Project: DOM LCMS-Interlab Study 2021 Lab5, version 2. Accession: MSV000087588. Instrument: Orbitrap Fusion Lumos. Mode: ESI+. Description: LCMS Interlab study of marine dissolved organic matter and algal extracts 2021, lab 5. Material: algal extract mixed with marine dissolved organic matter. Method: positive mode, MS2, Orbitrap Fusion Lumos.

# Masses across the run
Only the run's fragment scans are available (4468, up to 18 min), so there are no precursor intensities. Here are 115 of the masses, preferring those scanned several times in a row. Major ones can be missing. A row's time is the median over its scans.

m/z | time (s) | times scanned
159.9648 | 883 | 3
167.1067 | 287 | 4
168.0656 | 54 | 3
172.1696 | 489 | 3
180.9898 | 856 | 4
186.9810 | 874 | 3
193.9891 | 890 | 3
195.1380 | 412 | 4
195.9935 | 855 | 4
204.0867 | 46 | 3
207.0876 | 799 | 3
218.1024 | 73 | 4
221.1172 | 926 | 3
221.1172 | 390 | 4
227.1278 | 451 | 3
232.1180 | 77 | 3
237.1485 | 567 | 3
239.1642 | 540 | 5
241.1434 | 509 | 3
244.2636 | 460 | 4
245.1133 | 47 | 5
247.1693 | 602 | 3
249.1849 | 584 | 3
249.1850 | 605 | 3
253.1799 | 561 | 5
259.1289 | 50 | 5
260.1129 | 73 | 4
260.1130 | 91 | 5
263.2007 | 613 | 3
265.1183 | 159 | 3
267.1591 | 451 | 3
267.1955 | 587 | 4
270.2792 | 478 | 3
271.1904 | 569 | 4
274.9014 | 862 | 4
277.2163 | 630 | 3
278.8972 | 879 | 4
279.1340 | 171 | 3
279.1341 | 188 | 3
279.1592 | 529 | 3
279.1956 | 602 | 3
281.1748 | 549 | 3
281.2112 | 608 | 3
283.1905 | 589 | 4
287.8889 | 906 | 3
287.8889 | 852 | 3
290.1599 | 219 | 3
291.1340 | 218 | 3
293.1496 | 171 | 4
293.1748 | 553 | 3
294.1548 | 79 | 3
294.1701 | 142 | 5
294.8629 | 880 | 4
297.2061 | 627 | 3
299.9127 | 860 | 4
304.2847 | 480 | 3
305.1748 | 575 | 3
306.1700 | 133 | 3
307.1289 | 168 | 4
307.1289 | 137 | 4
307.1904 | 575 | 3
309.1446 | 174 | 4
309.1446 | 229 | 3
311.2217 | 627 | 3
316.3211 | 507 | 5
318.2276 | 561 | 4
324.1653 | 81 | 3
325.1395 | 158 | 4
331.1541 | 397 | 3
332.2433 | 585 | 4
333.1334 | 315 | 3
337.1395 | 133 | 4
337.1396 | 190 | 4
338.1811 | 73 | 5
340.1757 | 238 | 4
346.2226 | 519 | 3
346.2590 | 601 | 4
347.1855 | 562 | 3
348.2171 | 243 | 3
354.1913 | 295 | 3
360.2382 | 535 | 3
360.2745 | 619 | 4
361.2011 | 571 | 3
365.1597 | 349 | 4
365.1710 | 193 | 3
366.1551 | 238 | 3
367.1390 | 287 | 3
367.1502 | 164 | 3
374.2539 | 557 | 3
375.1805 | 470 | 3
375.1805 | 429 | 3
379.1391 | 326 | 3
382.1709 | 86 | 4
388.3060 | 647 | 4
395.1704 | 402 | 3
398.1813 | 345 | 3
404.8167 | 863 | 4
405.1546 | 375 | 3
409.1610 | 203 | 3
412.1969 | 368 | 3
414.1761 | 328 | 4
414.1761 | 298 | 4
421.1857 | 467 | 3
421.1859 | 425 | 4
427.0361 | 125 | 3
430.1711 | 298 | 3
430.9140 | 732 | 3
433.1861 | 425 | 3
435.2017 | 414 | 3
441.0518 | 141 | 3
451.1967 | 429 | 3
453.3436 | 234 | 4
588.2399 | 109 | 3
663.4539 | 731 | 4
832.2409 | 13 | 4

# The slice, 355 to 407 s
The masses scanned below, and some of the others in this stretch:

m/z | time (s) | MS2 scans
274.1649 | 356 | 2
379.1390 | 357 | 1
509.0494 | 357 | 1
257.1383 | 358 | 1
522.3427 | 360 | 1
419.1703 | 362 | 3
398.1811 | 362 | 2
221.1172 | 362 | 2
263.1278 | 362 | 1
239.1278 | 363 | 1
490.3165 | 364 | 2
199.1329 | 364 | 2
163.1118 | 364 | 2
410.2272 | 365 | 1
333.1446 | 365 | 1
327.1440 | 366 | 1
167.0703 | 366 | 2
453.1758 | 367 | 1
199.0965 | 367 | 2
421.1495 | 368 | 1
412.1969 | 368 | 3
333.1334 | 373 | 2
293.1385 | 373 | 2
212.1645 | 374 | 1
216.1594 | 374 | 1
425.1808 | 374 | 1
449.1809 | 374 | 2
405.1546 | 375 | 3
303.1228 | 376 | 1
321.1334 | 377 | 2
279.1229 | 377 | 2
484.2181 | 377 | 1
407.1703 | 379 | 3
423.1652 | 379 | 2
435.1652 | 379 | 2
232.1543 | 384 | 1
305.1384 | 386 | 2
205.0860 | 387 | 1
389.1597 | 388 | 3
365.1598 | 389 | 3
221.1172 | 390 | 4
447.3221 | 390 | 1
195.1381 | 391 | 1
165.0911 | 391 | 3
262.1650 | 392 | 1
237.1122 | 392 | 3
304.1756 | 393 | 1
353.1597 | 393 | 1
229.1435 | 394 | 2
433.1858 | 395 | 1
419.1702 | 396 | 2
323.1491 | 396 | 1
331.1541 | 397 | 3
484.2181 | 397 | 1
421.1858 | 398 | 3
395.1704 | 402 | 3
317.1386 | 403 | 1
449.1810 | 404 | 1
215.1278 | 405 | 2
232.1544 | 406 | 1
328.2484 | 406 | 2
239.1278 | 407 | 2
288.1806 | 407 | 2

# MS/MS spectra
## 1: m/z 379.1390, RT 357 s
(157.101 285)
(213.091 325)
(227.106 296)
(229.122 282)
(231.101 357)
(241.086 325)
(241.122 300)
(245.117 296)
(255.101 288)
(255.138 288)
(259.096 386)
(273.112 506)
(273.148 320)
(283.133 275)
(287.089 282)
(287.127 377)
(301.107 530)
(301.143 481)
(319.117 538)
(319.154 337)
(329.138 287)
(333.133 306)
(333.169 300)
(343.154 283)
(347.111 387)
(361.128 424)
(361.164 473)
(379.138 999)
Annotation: The ion is C19H23O8+.
Peak formulas, by exact mass:
m/z 157.101 C12H13+
m/z 213.091 C14H13O2+ (C5H10O6 lost)
m/z 227.106 C15H15O2+ (C4H8O6 lost)
m/z 229.122 C15H17O2+ (C4H6O6 lost)
m/z 231.101 C14H15O3+ (C5H8O5 lost)
m/z 241.086 C15H13O3+ (C4H10O5 lost)
m/z 241.122 C16H17O2+ (C3H6O6 lost)
m/z 245.117 C15H17O3+ (C4H6O5 lost)
m/z 255.101 C16H15O3+ (C3H8O5 lost)
m/z 255.138 C17H19O2+ (C2H4O6 lost)
m/z 259.096 C15H15O4+ (C4H8O4 lost)
m/z 273.112 C16H17O4+ (C3H6O4 lost)
m/z 273.148 C17H21O3+ (C2H2O5 lost)
m/z 283.133 C18H19O3+ (CH4O5 lost)
m/z 287.127 C17H19O4+ (C2H4O4 lost)
m/z 301.107 C17H17O5+ (C2H6O3 lost)
m/z 301.143 C18H21O4+ (CH2O4 lost)
m/z 319.117 C17H19O6+ (C2H4O2 lost)
m/z 333.133 C18H21O6+ (CH2O2 lost)
m/z 361.128 C19H21O7+ (H2O lost)
m/z 379.138 C19H23O8+ (precursor)

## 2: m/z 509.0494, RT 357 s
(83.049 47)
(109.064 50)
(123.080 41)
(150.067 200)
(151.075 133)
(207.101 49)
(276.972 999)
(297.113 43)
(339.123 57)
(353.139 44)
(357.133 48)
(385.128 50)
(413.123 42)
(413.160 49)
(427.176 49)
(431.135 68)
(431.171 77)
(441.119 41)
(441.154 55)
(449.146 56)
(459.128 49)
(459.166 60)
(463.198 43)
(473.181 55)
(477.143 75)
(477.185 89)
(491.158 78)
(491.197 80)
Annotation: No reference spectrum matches. No confident formula. Low-mass fragments fit 151.075 C9H11O2+, 109.064 C7H9O+.

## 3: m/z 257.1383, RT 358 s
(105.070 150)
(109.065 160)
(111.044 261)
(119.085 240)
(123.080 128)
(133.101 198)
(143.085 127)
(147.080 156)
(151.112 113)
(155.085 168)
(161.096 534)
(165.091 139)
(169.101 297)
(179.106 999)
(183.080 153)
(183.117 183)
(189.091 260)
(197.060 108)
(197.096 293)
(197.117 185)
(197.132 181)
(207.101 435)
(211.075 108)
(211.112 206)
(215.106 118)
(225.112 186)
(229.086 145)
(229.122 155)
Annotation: Ion C13H21O5+, likely [M+H]+ of C13H20O5; structure open.
Peak formulas, by exact mass:
m/z 105.070 C8H9+ (C5H12O5 lost)
m/z 109.065 C7H9O+ (C6H12O4 lost)
m/z 111.044 C6H7O2+ (C7H14O3 lost)
m/z 119.085 C9H11+ (C4H10O5 lost)
m/z 123.080 C8H11O+ (C5H10O4 lost)
m/z 133.101 C10H13+ (C3H8O5 lost)
m/z 143.085 C11H11+
m/z 147.080 C10H11O+
m/z 151.112 C10H15O+ (C3H6O4 lost)
m/z 155.085 C12H11+
m/z 161.096 C11H13O+
m/z 165.091 C10H13O2+ (C3H8O3 lost)
m/z 179.106 C11H15O2+ (C2H6O3 lost)
m/z 189.091 C12H13O2+
m/z 197.117 C11H17O3+ (C2H4O2 lost)
m/z 207.101 C12H15O3+
m/z 225.112 C12H17O4+ (CH4O lost)

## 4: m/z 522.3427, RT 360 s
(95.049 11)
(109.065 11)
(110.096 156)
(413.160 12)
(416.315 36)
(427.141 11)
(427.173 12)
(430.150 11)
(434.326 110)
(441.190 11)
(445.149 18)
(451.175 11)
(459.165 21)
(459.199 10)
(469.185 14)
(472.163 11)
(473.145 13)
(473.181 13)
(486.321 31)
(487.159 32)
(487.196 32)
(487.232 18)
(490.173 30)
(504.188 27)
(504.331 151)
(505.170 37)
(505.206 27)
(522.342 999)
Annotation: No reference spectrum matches. Candidate ion formulas, none certain: C29H48NO7+ 0.85. The first would be C29H47NO7 as [M+H]+. If C29H48NO7+: assigned ions: 504.331 C29H46NO6+, 486.321 C29H44NO5+, 434.326 C26H44NO4+, 416.315 C26H42NO3+, 110.096 C7H12N+, 109.065 C7H9O+, 95.049 C6H7O+. Mass differences fit H2O to 504.331, 2 H2O to 486.321.

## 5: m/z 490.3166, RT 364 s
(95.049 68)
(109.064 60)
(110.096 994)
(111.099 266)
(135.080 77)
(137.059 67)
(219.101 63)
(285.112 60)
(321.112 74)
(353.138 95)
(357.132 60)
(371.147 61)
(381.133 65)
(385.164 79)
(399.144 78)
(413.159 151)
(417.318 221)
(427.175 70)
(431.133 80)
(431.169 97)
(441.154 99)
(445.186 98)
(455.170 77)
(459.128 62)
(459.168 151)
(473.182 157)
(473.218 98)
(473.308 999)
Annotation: The ion is C28H44NO6+. This scan alone may not settle the call. Much of the strong signal is not assigned to this ion.

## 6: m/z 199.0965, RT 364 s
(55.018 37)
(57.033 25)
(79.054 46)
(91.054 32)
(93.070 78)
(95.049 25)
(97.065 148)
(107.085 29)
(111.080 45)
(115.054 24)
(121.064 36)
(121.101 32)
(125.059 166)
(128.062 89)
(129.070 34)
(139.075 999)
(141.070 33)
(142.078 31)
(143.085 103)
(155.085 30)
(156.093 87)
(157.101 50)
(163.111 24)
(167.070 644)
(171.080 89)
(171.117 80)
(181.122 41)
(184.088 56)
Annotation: Ion C10H15O4+, likely [M+H]+ of C10H14O4; structure open.
Peak formulas, by exact mass:
m/z 79.054 C6H7+ (C4H8O4 lost)
m/z 93.070 C7H9+ (C3H6O4 lost)
m/z 97.065 C6H9O+ (C4H6O3 lost)
m/z 111.080 C7H11O+ (C3H4O3 lost)
m/z 125.059 C7H9O2+ (C3H6O2 lost)
m/z 139.075 C8H11O2+ (C2H4O2 lost)
m/z 167.070 C9H11O3+ (CH4O lost)

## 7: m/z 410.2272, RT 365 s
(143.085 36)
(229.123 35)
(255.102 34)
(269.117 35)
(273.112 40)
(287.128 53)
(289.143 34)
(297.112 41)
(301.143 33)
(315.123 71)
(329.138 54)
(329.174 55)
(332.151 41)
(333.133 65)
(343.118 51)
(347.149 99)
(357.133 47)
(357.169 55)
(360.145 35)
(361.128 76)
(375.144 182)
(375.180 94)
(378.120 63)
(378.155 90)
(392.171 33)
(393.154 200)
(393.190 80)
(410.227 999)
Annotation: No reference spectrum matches. No confident formula. Low-mass fragments fit 143.085 C11H11+.

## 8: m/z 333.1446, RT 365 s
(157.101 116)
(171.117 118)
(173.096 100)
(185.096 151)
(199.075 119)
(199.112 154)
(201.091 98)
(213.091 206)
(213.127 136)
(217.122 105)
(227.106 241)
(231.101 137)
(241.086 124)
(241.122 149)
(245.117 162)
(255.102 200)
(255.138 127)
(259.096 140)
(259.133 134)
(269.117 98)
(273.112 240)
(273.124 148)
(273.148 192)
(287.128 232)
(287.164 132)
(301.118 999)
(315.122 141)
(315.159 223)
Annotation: Tentative composition C17H21N2O5+. The call may need more than this one scan.
Peak formulas, by exact mass:
m/z 157.101 C12H13+ (C5H8N2O5 lost)
m/z 171.117 C13H15+ (C4H6N2O5 lost)
m/z 173.096 C12H13O+ (C5H8N2O4 lost)
m/z 185.096 C13H13O+ (C4H8N2O4 lost)
m/z 199.075 C13H11O2+ (C4H10N2O3 lost)
m/z 199.112 C14H15O+ (C3H6N2O4 lost)
m/z 201.091 C13H13O2+ (C4H8N2O3 lost)
m/z 213.091 C14H13O2+ (C3H8N2O3 lost)
m/z 213.127 C15H17O+ (C2H4N2O4 lost)
m/z 217.122 C14H17O2+ (C3H4N2O3 lost)
m/z 227.106 C15H15O2+ (C2H6N2O3 lost)
m/z 231.101 C14H15O3+ (C3H6N2O2 lost)
m/z 241.086 C15H13O3+ (C2H8N2O2 lost)
m/z 241.122 C16H17O2+ (CH4N2O3 lost)
m/z 245.117 C15H17O3+ (C2H4N2O2 lost)
m/z 255.102 C16H15O3+ (CH6N2O2 lost)
m/z 259.096 C15H15O4+ (C2H6N2O lost)
m/z 259.133 C16H19O3+ (CH2N2O2 lost)
m/z 273.112 C16H17O4+ (CH4N2O lost)
m/z 301.118 C16H17N2O4+ (CH4O lost)

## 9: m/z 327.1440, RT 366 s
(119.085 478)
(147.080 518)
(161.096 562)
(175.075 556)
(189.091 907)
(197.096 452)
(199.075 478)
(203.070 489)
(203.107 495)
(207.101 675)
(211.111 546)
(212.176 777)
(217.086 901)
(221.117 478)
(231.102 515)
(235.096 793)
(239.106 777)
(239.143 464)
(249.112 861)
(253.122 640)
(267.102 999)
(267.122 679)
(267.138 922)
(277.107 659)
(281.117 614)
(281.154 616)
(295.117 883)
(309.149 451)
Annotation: Ion C16H23O7+, likely [M+H]+ of C16H22O7; structure open.
Peak formulas, by exact mass:
m/z 119.085 C9H11+
m/z 147.080 C10H11O+ (C6H12O6 lost)
m/z 161.096 C11H13O+ (C5H10O6 lost)
m/z 175.075 C11H11O2+ (C5H12O5 lost)
m/z 189.091 C12H13O2+ (C4H10O5 lost)
m/z 197.096 C14H13O+
m/z 199.075 C13H11O2+
m/z 203.107 C13H15O2+ (C3H8O5 lost)
m/z 207.101 C12H15O3+ (C4H8O4 lost)
m/z 211.111 C15H15O+
m/z 217.086 C13H13O3+
m/z 221.117 C13H17O3+ (C3H6O4 lost)
m/z 231.102 C14H15O3+
m/z 235.096 C13H15O4+ (C3H8O3 lost)
m/z 249.112 C14H17O4+ (C2H6O3 lost)
m/z 267.122 C14H19O5+ (C2H4O2 lost)
m/z 277.107 C15H17O5+
m/z 295.117 C15H19O6+ (CH4O lost)

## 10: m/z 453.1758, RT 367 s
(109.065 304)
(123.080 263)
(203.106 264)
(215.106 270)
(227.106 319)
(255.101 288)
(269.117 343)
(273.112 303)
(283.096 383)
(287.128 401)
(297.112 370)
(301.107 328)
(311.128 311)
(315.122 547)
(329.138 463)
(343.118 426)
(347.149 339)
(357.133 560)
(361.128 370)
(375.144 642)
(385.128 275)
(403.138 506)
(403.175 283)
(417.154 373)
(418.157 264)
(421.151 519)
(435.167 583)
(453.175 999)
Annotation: Ion C22H29O10+, likely [M+H]+ of C22H28O10; structure open.
Peak formulas, by exact mass:
m/z 109.065 C7H9O+
m/z 123.080 C8H11O+
m/z 203.106 C13H15O2+
m/z 215.106 C14H15O2+
m/z 227.106 C15H15O2+
m/z 255.101 C16H15O3+ (C6H14O7 lost)
m/z 269.117 C17H17O3+ (C5H12O7 lost)
m/z 273.112 C16H17O4+ (C6H12O6 lost)
m/z 287.128 C17H19O4+ (C5H10O6 lost)
m/z 301.107 C17H17O5+ (C5H12O5 lost)
m/z 311.128 C19H19O4+
m/z 315.122 C18H19O5+ (C4H10O5 lost)
m/z 329.138 C19H21O5+ (C3H8O5 lost)
m/z 343.118 C19H19O6+
m/z 347.149 C19H23O6+ (C3H6O4 lost)
m/z 357.133 C20H21O6+
m/z 361.128 C19H21O7+ (C3H8O3 lost)
m/z 375.144 C20H23O7+ (C2H6O3 lost)
m/z 385.128 C21H21O7+
m/z 403.138 C21H23O8+
m/z 417.154 C22H25O8+ (2 H2O lost)
m/z 453.175 C22H29O10+ (precursor)

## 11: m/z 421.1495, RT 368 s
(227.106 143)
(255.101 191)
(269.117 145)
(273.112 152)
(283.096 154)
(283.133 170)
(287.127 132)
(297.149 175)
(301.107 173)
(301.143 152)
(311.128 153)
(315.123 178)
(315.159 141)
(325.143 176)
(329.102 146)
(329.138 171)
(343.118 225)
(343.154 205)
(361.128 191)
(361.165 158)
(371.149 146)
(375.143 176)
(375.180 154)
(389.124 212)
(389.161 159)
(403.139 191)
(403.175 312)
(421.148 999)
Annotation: The ion is C21H25O9+.
Peak formulas, by exact mass:
m/z 227.106 C15H15O2+ (C6H10O7 lost)
m/z 255.101 C16H15O3+ (C5H10O6 lost)
m/z 269.117 C17H17O3+ (C4H8O6 lost)
m/z 273.112 C16H17O4+ (C5H8O5 lost)
m/z 283.096 C17H15O4+ (C4H10O5 lost)
m/z 283.133 C18H19O3+ (C3H6O6 lost)
m/z 287.127 C17H19O4+ (C4H6O5 lost)
m/z 297.149 C19H21O3+ (C2H4O6 lost)
m/z 301.107 C17H17O5+ (C4H8O4 lost)
m/z 301.143 C18H21O4+ (C3H4O5 lost)
m/z 311.128 C19H19O4+ (C2H6O5 lost)
m/z 315.123 C18H19O5+ (C3H6O4 lost)
m/z 315.159 C19H23O4+ (C2H2O5 lost)
m/z 325.143 C20H21O4+ (CH4O5 lost)
m/z 329.102 C18H17O6+ (C3H8O3 lost)
m/z 329.138 C19H21O5+ (C2H4O4 lost)
m/z 343.118 C19H19O6+ (C2H6O3 lost)
m/z 343.154 C20H23O5+ (CH2O4 lost)
m/z 361.128 C19H21O7+ (C2H4O2 lost)
m/z 375.143 C20H23O7+ (CH2O2 lost)
m/z 421.148 C21H25O9+ (precursor)

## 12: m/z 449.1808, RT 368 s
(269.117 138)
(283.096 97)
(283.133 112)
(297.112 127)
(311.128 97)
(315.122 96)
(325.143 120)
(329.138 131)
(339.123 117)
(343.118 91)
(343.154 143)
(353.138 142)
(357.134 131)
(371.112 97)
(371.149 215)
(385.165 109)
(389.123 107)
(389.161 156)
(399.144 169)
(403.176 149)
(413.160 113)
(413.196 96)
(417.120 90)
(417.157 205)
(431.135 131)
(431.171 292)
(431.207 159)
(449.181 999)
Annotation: The ion is C23H29O9+.
Peak formulas, by exact mass:
m/z 269.117 C17H17O3+ (C6H12O6 lost)
m/z 283.096 C17H15O4+ (C6H14O5 lost)
m/z 283.133 C18H19O3+ (C5H10O6 lost)
m/z 297.112 C18H17O4+ (C5H12O5 lost)
m/z 311.128 C19H19O4+ (C4H10O5 lost)
m/z 315.122 C18H19O5+ (C5H10O4 lost)
m/z 325.143 C20H21O4+ (C3H8O5 lost)
m/z 329.138 C19H21O5+ (C4H8O4 lost)
m/z 339.123 C20H19O5+
m/z 343.118 C19H19O6+ (C4H10O3 lost)
m/z 343.154 C20H23O5+ (C3H6O4 lost)
m/z 353.138 C21H21O5+
m/z 371.112 C20H19O7+
m/z 371.149 C21H23O6+ (C2H6O3 lost)
m/z 385.165 C22H25O6+ (CH2O2 + H2O lost)
m/z 389.123 C20H21O8+ (C3H8O lost)
m/z 399.144 C22H23O7+
m/z 449.181 C23H29O9+ (precursor)

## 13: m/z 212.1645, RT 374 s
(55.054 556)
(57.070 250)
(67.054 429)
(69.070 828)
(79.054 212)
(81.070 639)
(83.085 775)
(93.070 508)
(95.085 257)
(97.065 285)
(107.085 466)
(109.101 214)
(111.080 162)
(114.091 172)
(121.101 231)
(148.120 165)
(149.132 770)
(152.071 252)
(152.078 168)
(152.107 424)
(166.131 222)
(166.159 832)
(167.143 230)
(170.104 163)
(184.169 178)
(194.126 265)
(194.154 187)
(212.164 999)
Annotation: Tentative composition C12H22NO2+. The call may need more than this one scan.
Peak formulas, by exact mass:
m/z 55.054 C4H7+ (C8H15NO2 lost)
m/z 57.070 C4H9+ (C8H13NO2 lost)
m/z 67.054 C5H7+ (C7H15NO2 lost)
m/z 69.070 C5H9+ (C7H13NO2 lost)
m/z 79.054 C6H7+ (C6H15NO2 lost)
m/z 81.070 C6H9+ (C6H13NO2 lost)
m/z 83.085 C6H11+ (C6H11NO2 lost)
m/z 93.070 C7H9+ (C5H13NO2 lost)
m/z 95.085 C7H11+ (C5H11NO2 lost)
m/z 97.065 C6H9O+ (C6H13NO lost)
m/z 107.085 C8H11+ (C4H11NO2 lost)
m/z 109.101 C8H13+ (C4H9NO2 lost)
m/z 111.080 C7H11O+ (C5H11NO lost)
m/z 114.091 C6H12NO+ (C6H10O lost)
m/z 121.101 C9H13+ (C3H9NO2 lost)
m/z 149.132 C11H17+ (CH5NO2 lost)
m/z 152.107 C9H14NO+ (C3H8O lost)
m/z 166.159 C11H20N+ (CH2O2 lost)
m/z 167.143 C11H19O+ (CH3NO lost)
m/z 184.169 C11H22NO+ (CO lost)
m/z 194.154 C12H20NO+ (H2O lost)
m/z 212.164 C12H22NO2+ (precursor)

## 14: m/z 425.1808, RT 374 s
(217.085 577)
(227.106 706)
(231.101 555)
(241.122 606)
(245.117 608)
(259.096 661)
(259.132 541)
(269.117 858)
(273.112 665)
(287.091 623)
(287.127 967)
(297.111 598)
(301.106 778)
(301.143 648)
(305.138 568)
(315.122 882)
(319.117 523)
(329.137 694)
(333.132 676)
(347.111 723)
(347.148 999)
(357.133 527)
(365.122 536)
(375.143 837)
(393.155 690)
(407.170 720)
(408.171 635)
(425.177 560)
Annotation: Ion C21H29O9+, likely [M+H]+ of C21H28O9; structure open.
Peak formulas, by exact mass:
m/z 217.085 C13H13O3+
m/z 227.106 C15H15O2+ (C6H14O7 lost)
m/z 231.101 C14H15O3+ (C7H14O6 lost)
m/z 241.122 C16H17O2+ (C5H12O7 lost)
m/z 245.117 C15H17O3+ (C6H12O6 lost)
m/z 259.096 C15H15O4+ (C6H14O5 lost)
m/z 259.132 C16H19O3+ (C5H10O6 lost)
m/z 273.112 C16H17O4+ (C5H12O5 lost)
m/z 287.127 C17H19O4+ (C4H10O5 lost)
m/z 297.111 C18H17O4+
m/z 301.143 C18H21O4+ (C3H8O5 lost)
m/z 305.138 C17H21O5+ (C4H8O4 lost)
m/z 315.122 C18H19O5+
m/z 319.117 C17H19O6+ (C4H10O3 lost)
m/z 329.137 C19H21O5+
m/z 333.132 C18H21O6+ (C3H8O3 lost)
m/z 347.111 C18H19O7+
m/z 347.148 C19H23O6+ (C2H6O3 lost)
m/z 357.133 C20H21O6+
m/z 365.122 C18H21O8+ (C3H8O lost)
m/z 375.143 C20H23O7+
m/z 393.155 C20H25O8+ (CH4O lost)
m/z 407.170 C21H27O8+ (H2O lost)
m/z 425.177 C21H29O9+ (precursor)

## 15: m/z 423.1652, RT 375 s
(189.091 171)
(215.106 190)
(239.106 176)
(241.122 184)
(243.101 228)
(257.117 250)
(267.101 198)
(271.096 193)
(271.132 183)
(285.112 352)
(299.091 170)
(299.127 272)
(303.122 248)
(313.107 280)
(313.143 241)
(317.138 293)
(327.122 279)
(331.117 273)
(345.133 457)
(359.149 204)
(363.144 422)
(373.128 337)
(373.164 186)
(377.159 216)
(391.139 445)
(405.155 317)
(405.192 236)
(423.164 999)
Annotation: Ion C21H27O9+, likely [M+H]+ of C21H26O9; structure open.
Peak formulas, by exact mass:
m/z 189.091 C12H13O2+
m/z 215.106 C14H15O2+
m/z 239.106 C16H15O2+ (C5H12O7 lost)
m/z 241.122 C16H17O2+ (C5H10O7 lost)
m/z 243.101 C15H15O3+ (C6H12O6 lost)
m/z 257.117 C16H17O3+ (C5H10O6 lost)
m/z 271.096 C16H15O4+ (C5H12O5 lost)
m/z 271.132 C17H19O3+ (C4H8O6 lost)
m/z 285.112 C17H17O4+ (C4H10O5 lost)
m/z 299.127 C18H19O4+ (C3H8O5 lost)
m/z 303.122 C17H19O5+ (C4H8O4 lost)
m/z 313.107 C18H17O5+
m/z 313.143 C19H21O4+ (C2H6O5 lost)
m/z 317.138 C18H21O5+ (C3H6O4 lost)
m/z 327.122 C19H19O5+
m/z 331.117 C18H19O6+ (C3H8O3 lost)
m/z 345.133 C19H21O6+ (C2H6O3 lost)
m/z 359.149 C20H23O6+ (CH2O2 + H2O lost)
m/z 363.144 C19H23O7+ (C2H4O2 lost)
m/z 373.128 C20H21O7+
m/z 377.159 C20H25O7+ (CH2O2 lost)
m/z 423.164 C21H27O9+ (precursor)

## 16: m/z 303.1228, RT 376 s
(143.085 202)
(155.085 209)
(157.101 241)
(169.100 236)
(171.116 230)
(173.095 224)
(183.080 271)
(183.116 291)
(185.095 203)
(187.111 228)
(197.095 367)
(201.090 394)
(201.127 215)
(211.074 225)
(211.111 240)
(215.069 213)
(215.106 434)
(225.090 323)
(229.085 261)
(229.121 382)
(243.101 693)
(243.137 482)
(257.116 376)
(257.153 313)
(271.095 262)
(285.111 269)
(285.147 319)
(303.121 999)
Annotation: The ion is C17H19O5+. May be an in-source fragment.
Peak formulas, by exact mass:
m/z 143.085 C11H11+ (C6H8O5 lost)
m/z 155.085 C12H11+ (C5H8O5 lost)
m/z 157.101 C12H13+ (C5H6O5 lost)
m/z 169.100 C13H13+ (C4H6O5 lost)
m/z 171.116 C13H15+ (C4H4O5 lost)
m/z 173.095 C12H13O+ (C5H6O4 lost)
m/z 183.080 C13H11O+ (C4H8O4 lost)
m/z 183.116 C14H15+ (C3H4O5 lost)
m/z 185.095 C13H13O+ (C4H6O4 lost)
m/z 187.111 C13H15O+ (C4H4O4 lost)
m/z 197.095 C14H13O+ (C3H6O4 lost)
m/z 201.090 C13H13O2+ (C4H6O3 lost)
m/z 201.127 C14H17O+ (C3H2O4 lost)
m/z 211.074 C14H11O2+ (C3H8O3 lost)
m/z 211.111 C15H15O+ (C2H4O4 lost)
m/z 215.069 C13H11O3+ (C4H8O2 lost)
m/z 215.106 C14H15O2+ (C3H4O3 lost)
m/z 225.090 C15H13O2+ (C2H6O3 lost)
m/z 229.085 C14H13O3+ (C3H6O2 lost)
m/z 229.121 C15H17O2+ (C2H2O3 lost)
m/z 243.101 C15H15O3+ (C2H4O2 lost)
m/z 257.116 C16H17O3+ (CH2O2 lost)
m/z 271.095 C16H15O4+ (CH4O lost)
m/z 285.111 C17H17O4+ (H2O lost)
m/z 303.121 C17H19O5+ (precursor)

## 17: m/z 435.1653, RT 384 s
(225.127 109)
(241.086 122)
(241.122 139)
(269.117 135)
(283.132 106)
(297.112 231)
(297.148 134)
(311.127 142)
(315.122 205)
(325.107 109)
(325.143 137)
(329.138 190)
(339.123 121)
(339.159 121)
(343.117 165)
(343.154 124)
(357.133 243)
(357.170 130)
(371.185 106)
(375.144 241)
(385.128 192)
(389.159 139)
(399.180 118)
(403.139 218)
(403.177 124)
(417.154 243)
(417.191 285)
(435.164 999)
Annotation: Ion C22H27O9+, likely [M+H]+ of C22H26O9; structure open.
Peak formulas, by exact mass:
m/z 225.127 C16H17O+
m/z 241.086 C15H13O3+ (C7H14O6 lost)
m/z 241.122 C16H17O2+ (C6H10O7 lost)
m/z 269.117 C17H17O3+ (C5H10O6 lost)
m/z 283.132 C18H19O3+ (C4H8O6 lost)
m/z 297.112 C18H17O4+ (C4H10O5 lost)
m/z 297.148 C19H21O3+ (C3H6O6 lost)
m/z 311.127 C19H19O4+ (C3H8O5 lost)
m/z 315.122 C18H19O5+ (C4H8O4 lost)
m/z 325.107 C19H17O5+
m/z 325.143 C20H21O4+ (C2H6O5 lost)
m/z 329.138 C19H21O5+ (C3H6O4 lost)
m/z 339.123 C20H19O5+
m/z 339.159 C21H23O4+ (CH4O5 lost)
m/z 343.117 C19H19O6+ (C3H8O3 lost)
m/z 357.133 C20H21O6+ (C2H6O3 lost)
m/z 357.170 C21H25O5+ (CH2O4 lost)
m/z 385.128 C21H21O7+
m/z 389.159 C21H25O7+ (CH2O2 lost)
m/z 403.139 C21H23O8+ (CH4O lost)
m/z 417.154 C22H25O8+ (H2O lost)
m/z 435.164 C22H27O9+ (precursor)

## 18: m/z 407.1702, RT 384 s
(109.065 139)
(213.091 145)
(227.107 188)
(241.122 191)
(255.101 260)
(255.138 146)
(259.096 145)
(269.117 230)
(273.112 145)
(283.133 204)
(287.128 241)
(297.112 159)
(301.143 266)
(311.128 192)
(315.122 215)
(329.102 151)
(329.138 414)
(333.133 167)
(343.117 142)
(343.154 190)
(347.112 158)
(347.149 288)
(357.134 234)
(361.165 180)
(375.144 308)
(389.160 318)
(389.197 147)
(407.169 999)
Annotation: Ion C21H27O8+, likely [M+H]+ of C21H26O8; structure open.
Peak formulas, by exact mass:
m/z 109.065 C7H9O+
m/z 213.091 C14H13O2+ (C7H14O6 lost)
m/z 227.107 C15H15O2+ (C6H12O6 lost)
m/z 241.122 C16H17O2+ (C5H10O6 lost)
m/z 255.101 C16H15O3+ (C5H12O5 lost)
m/z 255.138 C17H19O2+ (C4H8O6 lost)
m/z 259.096 C15H15O4+ (C6H12O4 lost)
m/z 269.117 C17H17O3+ (C4H10O5 lost)
m/z 273.112 C16H17O4+ (C5H10O4 lost)
m/z 283.133 C18H19O3+ (C3H8O5 lost)
m/z 287.128 C17H19O4+ (C4H8O4 lost)
m/z 297.112 C18H17O4+
m/z 301.143 C18H21O4+ (C3H6O4 lost)
m/z 311.128 C19H19O4+
m/z 315.122 C18H19O5+ (C3H8O3 lost)
m/z 329.102 C18H17O6+
m/z 329.138 C19H21O5+ (C2H6O3 lost)
m/z 333.133 C18H21O6+ (C3H6O2 lost)
m/z 343.117 C19H19O6+
m/z 343.154 C20H23O5+ (CH2O2 + H2O lost)
m/z 347.112 C18H19O7+ (C3H8O lost)
m/z 347.149 C19H23O6+ (C2H4O2 lost)
m/z 361.165 C20H25O6+ (CH2O2 lost)
m/z 407.169 C21H27O8+ (precursor)

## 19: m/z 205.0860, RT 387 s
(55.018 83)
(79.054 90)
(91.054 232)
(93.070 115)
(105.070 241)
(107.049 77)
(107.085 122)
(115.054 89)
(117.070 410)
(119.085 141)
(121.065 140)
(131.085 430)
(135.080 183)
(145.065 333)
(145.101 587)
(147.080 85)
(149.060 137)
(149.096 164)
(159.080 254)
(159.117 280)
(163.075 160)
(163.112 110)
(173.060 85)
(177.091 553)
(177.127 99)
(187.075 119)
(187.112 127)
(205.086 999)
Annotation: The ion is C12H13O3+.
Peak formulas, by exact mass:
m/z 55.018 C3H3O+ (C9H10O2 lost)
m/z 79.054 C6H7+ (C6H6O3 lost)
m/z 91.054 C7H7+ (C5H6O3 lost)
m/z 93.070 C7H9+ (C5H4O3 lost)
m/z 105.070 C8H9+ (C4H4O3 lost)
m/z 107.049 C7H7O+ (C5H6O2 lost)
m/z 107.085 C8H11+ (C4H2O3 lost)
m/z 115.054 C9H7+ (C3H6O3 lost)
m/z 117.070 C9H9+ (C3H4O3 lost)
m/z 119.085 C9H11+ (C3H2O3 lost)
m/z 121.065 C8H9O+ (C4H4O2 lost)
m/z 131.085 C10H11+ (C2H2O3 lost)
m/z 135.080 C9H11O+ (C3H2O2 lost)
m/z 145.065 C10H9O+ (C2H4O2 lost)
m/z 147.080 C10H11O+ (C2H2O2 lost)
m/z 149.060 C9H9O2+ (C3H4O lost)
m/z 149.096 C10H13O+ (C2O2 lost)
m/z 159.080 C11H11O+ (CH2O2 lost)
m/z 163.075 C10H11O2+ (C2H2O lost)
m/z 173.060 C11H9O2+ (CH4O lost)
m/z 177.091 C11H13O2+ (CO lost)
m/z 187.075 C12H11O2+ (H2O lost)
m/z 205.086 C12H13O3+ (precursor)

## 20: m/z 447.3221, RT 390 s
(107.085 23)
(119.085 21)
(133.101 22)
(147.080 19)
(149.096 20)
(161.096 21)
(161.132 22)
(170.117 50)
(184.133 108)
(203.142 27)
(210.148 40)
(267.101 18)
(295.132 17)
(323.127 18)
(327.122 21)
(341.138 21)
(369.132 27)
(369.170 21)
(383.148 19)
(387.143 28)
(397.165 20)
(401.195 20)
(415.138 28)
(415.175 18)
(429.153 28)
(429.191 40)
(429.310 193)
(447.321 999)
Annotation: Tentative composition C26H43N2O4+.
Peak formulas, by exact mass:
m/z 107.085 C8H11+
m/z 119.085 C9H11+
m/z 133.101 C10H13+
m/z 147.080 C10H11O+
m/z 149.096 C10H13O+
m/z 161.096 C11H13O+
m/z 161.132 C12H17+
m/z 170.117 C9H16NO2+
m/z 184.133 C10H18NO2+
m/z 203.142 C14H19O+
m/z 210.148 C12H20NO2+
m/z 429.310 C26H41N2O3+ (H2O lost)
m/z 447.321 C26H43N2O4+ (precursor)

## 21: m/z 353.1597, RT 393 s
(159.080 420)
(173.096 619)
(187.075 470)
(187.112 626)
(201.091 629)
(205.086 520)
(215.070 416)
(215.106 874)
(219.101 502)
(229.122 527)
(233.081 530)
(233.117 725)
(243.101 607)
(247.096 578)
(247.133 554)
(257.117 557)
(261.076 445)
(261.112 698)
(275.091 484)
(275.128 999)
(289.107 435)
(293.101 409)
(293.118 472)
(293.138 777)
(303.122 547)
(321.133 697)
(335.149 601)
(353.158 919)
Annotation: Ion C18H25O7+, likely [M+H]+ of C18H24O7; structure open.
Peak formulas, by exact mass:
m/z 159.080 C11H11O+ (C7H14O6 lost)
m/z 173.096 C12H13O+ (C6H12O6 lost)
m/z 187.075 C12H11O2+ (C6H14O5 lost)
m/z 187.112 C13H15O+ (C5H10O6 lost)
m/z 201.091 C13H13O2+ (C5H12O5 lost)
m/z 205.086 C12H13O3+ (C6H12O4 lost)
m/z 215.106 C14H15O2+ (C4H10O5 lost)
m/z 219.101 C13H15O3+ (C5H10O4 lost)
m/z 229.122 C15H17O2+ (C3H8O5 lost)
m/z 233.081 C13H13O4+ (C5H12O3 lost)
m/z 233.117 C14H17O3+ (C4H8O4 lost)
m/z 243.101 C15H15O3+
m/z 247.096 C14H15O4+ (C4H10O3 lost)
m/z 247.133 C15H19O3+ (C3H6O4 lost)
m/z 257.117 C16H17O3+
m/z 261.112 C15H17O4+ (C3H8O3 lost)
m/z 275.091 C15H15O5+
m/z 275.128 C16H19O4+ (C2H6O3 lost)
m/z 289.107 C16H17O5+
m/z 293.101 C15H17O6+ (C3H8O lost)
m/z 293.138 C16H21O5+ (C2H4O2 lost)
m/z 303.122 C17H19O5+
m/z 321.133 C17H21O6+ (CH4O lost)
m/z 335.149 C18H23O6+ (H2O lost)
m/z 353.158 C18H25O7+ (precursor)

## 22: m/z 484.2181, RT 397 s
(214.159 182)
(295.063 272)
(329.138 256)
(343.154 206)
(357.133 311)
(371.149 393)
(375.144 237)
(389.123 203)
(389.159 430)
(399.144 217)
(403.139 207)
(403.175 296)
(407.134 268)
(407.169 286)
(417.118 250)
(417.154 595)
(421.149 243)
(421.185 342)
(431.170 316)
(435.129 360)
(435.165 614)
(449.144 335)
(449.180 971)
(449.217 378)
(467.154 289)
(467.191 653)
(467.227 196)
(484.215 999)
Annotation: Ion C23H34NO10+, likely [M+NH4]+ of C23H30O10; structure open.
Peak formulas, by exact mass:
m/z 214.159 C15H20N+
m/z 343.154 C20H23O5+
m/z 357.133 C20H21O6+
m/z 371.149 C21H23O6+
m/z 375.144 C20H23O7+
m/z 389.159 C21H25O7+
m/z 399.144 C22H23O7+
m/z 403.139 C21H23O8+
m/z 403.175 C22H27O7+
m/z 407.134 C20H23O9+
m/z 407.169 C21H27O8+ (C2H7NO2 lost)
m/z 417.154 C22H25O8+
m/z 421.149 C21H25O9+
m/z 421.185 C22H29O8+ (CH5NO2 lost)
m/z 431.170 C23H27O8+ (2 H2O + NH3 lost)
m/z 435.165 C22H27O9+
m/z 449.180 C23H29O9+ (H2O + NH3 lost)
m/z 467.191 C23H31O10+ (NH3 lost)
m/z 484.215 C23H34NO10+ (precursor)

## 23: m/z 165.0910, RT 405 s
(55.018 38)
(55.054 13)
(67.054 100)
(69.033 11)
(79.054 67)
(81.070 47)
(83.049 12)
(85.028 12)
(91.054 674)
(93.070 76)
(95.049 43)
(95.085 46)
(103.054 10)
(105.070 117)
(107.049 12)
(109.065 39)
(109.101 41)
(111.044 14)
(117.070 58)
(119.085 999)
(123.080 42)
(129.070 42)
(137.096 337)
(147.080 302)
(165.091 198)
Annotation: The ion is C10H13O2+.
Peak formulas, by exact mass:
m/z 67.054 C5H7+ (C5H6O2 lost)
m/z 79.054 C6H7+ (C4H6O2 lost)
m/z 81.070 C6H9+ (C4H4O2 lost)
m/z 91.054 C7H7+ (C3H6O2 lost)
m/z 93.070 C7H9+ (C3H4O2 lost)
m/z 95.049 C6H7O+ (C4H6O lost)
m/z 95.085 C7H11+ (C3H2O2 lost)
m/z 105.070 C8H9+ (C2H4O2 lost)
m/z 109.101 C8H13+ (C2O2 lost)
m/z 117.070 C9H9+ (CH4O2 lost)
m/z 119.085 C9H11+ (CH2O2 lost)
m/z 123.080 C8H11O+ (C2H2O lost)
m/z 129.070 C10H9+ (2 H2O lost)
m/z 137.096 C9H13O+ (CO lost)
m/z 147.080 C10H11O+ (H2O lost)
m/z 165.091 C10H13O2+ (precursor)

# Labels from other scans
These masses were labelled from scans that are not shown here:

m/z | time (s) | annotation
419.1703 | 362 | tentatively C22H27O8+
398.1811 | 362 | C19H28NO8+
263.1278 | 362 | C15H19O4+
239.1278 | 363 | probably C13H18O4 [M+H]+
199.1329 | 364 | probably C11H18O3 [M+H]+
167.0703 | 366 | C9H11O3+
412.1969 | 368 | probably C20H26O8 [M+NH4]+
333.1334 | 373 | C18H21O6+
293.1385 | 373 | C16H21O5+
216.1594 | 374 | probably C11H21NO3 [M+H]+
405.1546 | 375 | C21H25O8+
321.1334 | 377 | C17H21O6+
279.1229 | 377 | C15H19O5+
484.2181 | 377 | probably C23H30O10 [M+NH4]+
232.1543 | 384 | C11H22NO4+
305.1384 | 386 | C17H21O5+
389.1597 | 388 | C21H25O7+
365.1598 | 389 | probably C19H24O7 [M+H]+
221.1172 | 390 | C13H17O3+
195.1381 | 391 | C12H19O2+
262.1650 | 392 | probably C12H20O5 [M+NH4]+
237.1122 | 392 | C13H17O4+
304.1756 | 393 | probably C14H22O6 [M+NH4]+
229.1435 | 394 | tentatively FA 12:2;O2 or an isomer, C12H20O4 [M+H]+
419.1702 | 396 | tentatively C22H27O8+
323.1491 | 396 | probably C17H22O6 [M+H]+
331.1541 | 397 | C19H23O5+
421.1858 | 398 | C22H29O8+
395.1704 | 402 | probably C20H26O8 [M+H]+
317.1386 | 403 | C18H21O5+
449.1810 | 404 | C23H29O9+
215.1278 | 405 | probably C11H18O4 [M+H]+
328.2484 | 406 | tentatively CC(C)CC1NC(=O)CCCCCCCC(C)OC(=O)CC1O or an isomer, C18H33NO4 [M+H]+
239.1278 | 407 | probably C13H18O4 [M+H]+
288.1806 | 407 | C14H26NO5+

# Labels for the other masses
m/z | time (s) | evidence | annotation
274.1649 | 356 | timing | probably [M+NH4]+ of the molecule that gives 257.1383 (C13H20O5)
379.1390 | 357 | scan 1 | C19H23O8+
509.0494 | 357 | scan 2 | unassigned
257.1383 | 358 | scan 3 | probably C13H20O5 [M+H]+
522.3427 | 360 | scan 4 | unassigned
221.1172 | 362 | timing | probably [M+H-H2O]+ of the molecule that gives 239.1278 (C13H18O4)
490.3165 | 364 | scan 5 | probably C28H44NO6+ (the spectrum may be mixed)
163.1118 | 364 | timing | probably [M+H-2H2O]+ of the molecule that gives 199.1329 (C11H18O3)
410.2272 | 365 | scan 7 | unassigned
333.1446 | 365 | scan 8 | tentatively C17H21N2O5+
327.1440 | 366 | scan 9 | probably C16H22O7 [M+H]+
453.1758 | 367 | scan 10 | probably C22H28O10 [M+H]+
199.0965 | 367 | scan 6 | probably C10H14O4 [M+H]+
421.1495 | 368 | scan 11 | C21H25O9+
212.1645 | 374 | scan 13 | tentatively C12H22NO2+
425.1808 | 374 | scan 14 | probably C21H28O9 [M+H]+
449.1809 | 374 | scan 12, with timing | probably [M+H-H2O]+ of the molecule that gives 484.2181 (C23H30O10)
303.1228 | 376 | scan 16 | C17H19O5+
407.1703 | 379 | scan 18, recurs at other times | probably C21H26O8 [M+H]+ (perhaps background, or a peak's tail)
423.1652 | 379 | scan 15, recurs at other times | probably C21H26O9 [M+H]+ (perhaps background, or a peak's tail)
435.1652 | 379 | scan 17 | probably C22H26O9 [M+H]+
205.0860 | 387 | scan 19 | C12H13O3+
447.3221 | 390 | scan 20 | tentatively C26H43N2O4+
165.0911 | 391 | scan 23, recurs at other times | C10H13O2+ (perhaps background, or a peak's tail)
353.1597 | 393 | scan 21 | probably C18H24O7 [M+H]+
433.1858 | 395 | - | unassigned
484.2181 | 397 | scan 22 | probably C23H30O10 [M+NH4]+
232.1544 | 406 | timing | probably [M+NH4]+ of the molecule that gives 215.1278 (C11H18O4)

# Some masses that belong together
- At 358 s, 2 masses probably come from one molecule, C13H20O5: 257.1383 [M+H]+ and 274.1649 [M+NH4]+.
- At 363 s, 2 masses probably come from one molecule, C13H18O4: 239.1278 [M+H]+ and 221.1172 [M+H-H2O]+.
- At 364 s, 2 masses probably come from one molecule, C11H18O3: 199.1329 [M+H]+ and 163.1118 [M+H-2H2O]+.
- At 377 s, 2 masses probably come from one molecule, C23H30O10: 484.2181 [M+NH4]+ and 449.1809 [M+H-H2O]+.
- At 405 s, 2 masses probably come from one molecule, C11H18O4: 215.1278 [M+H]+ and 232.1544 [M+NH4]+.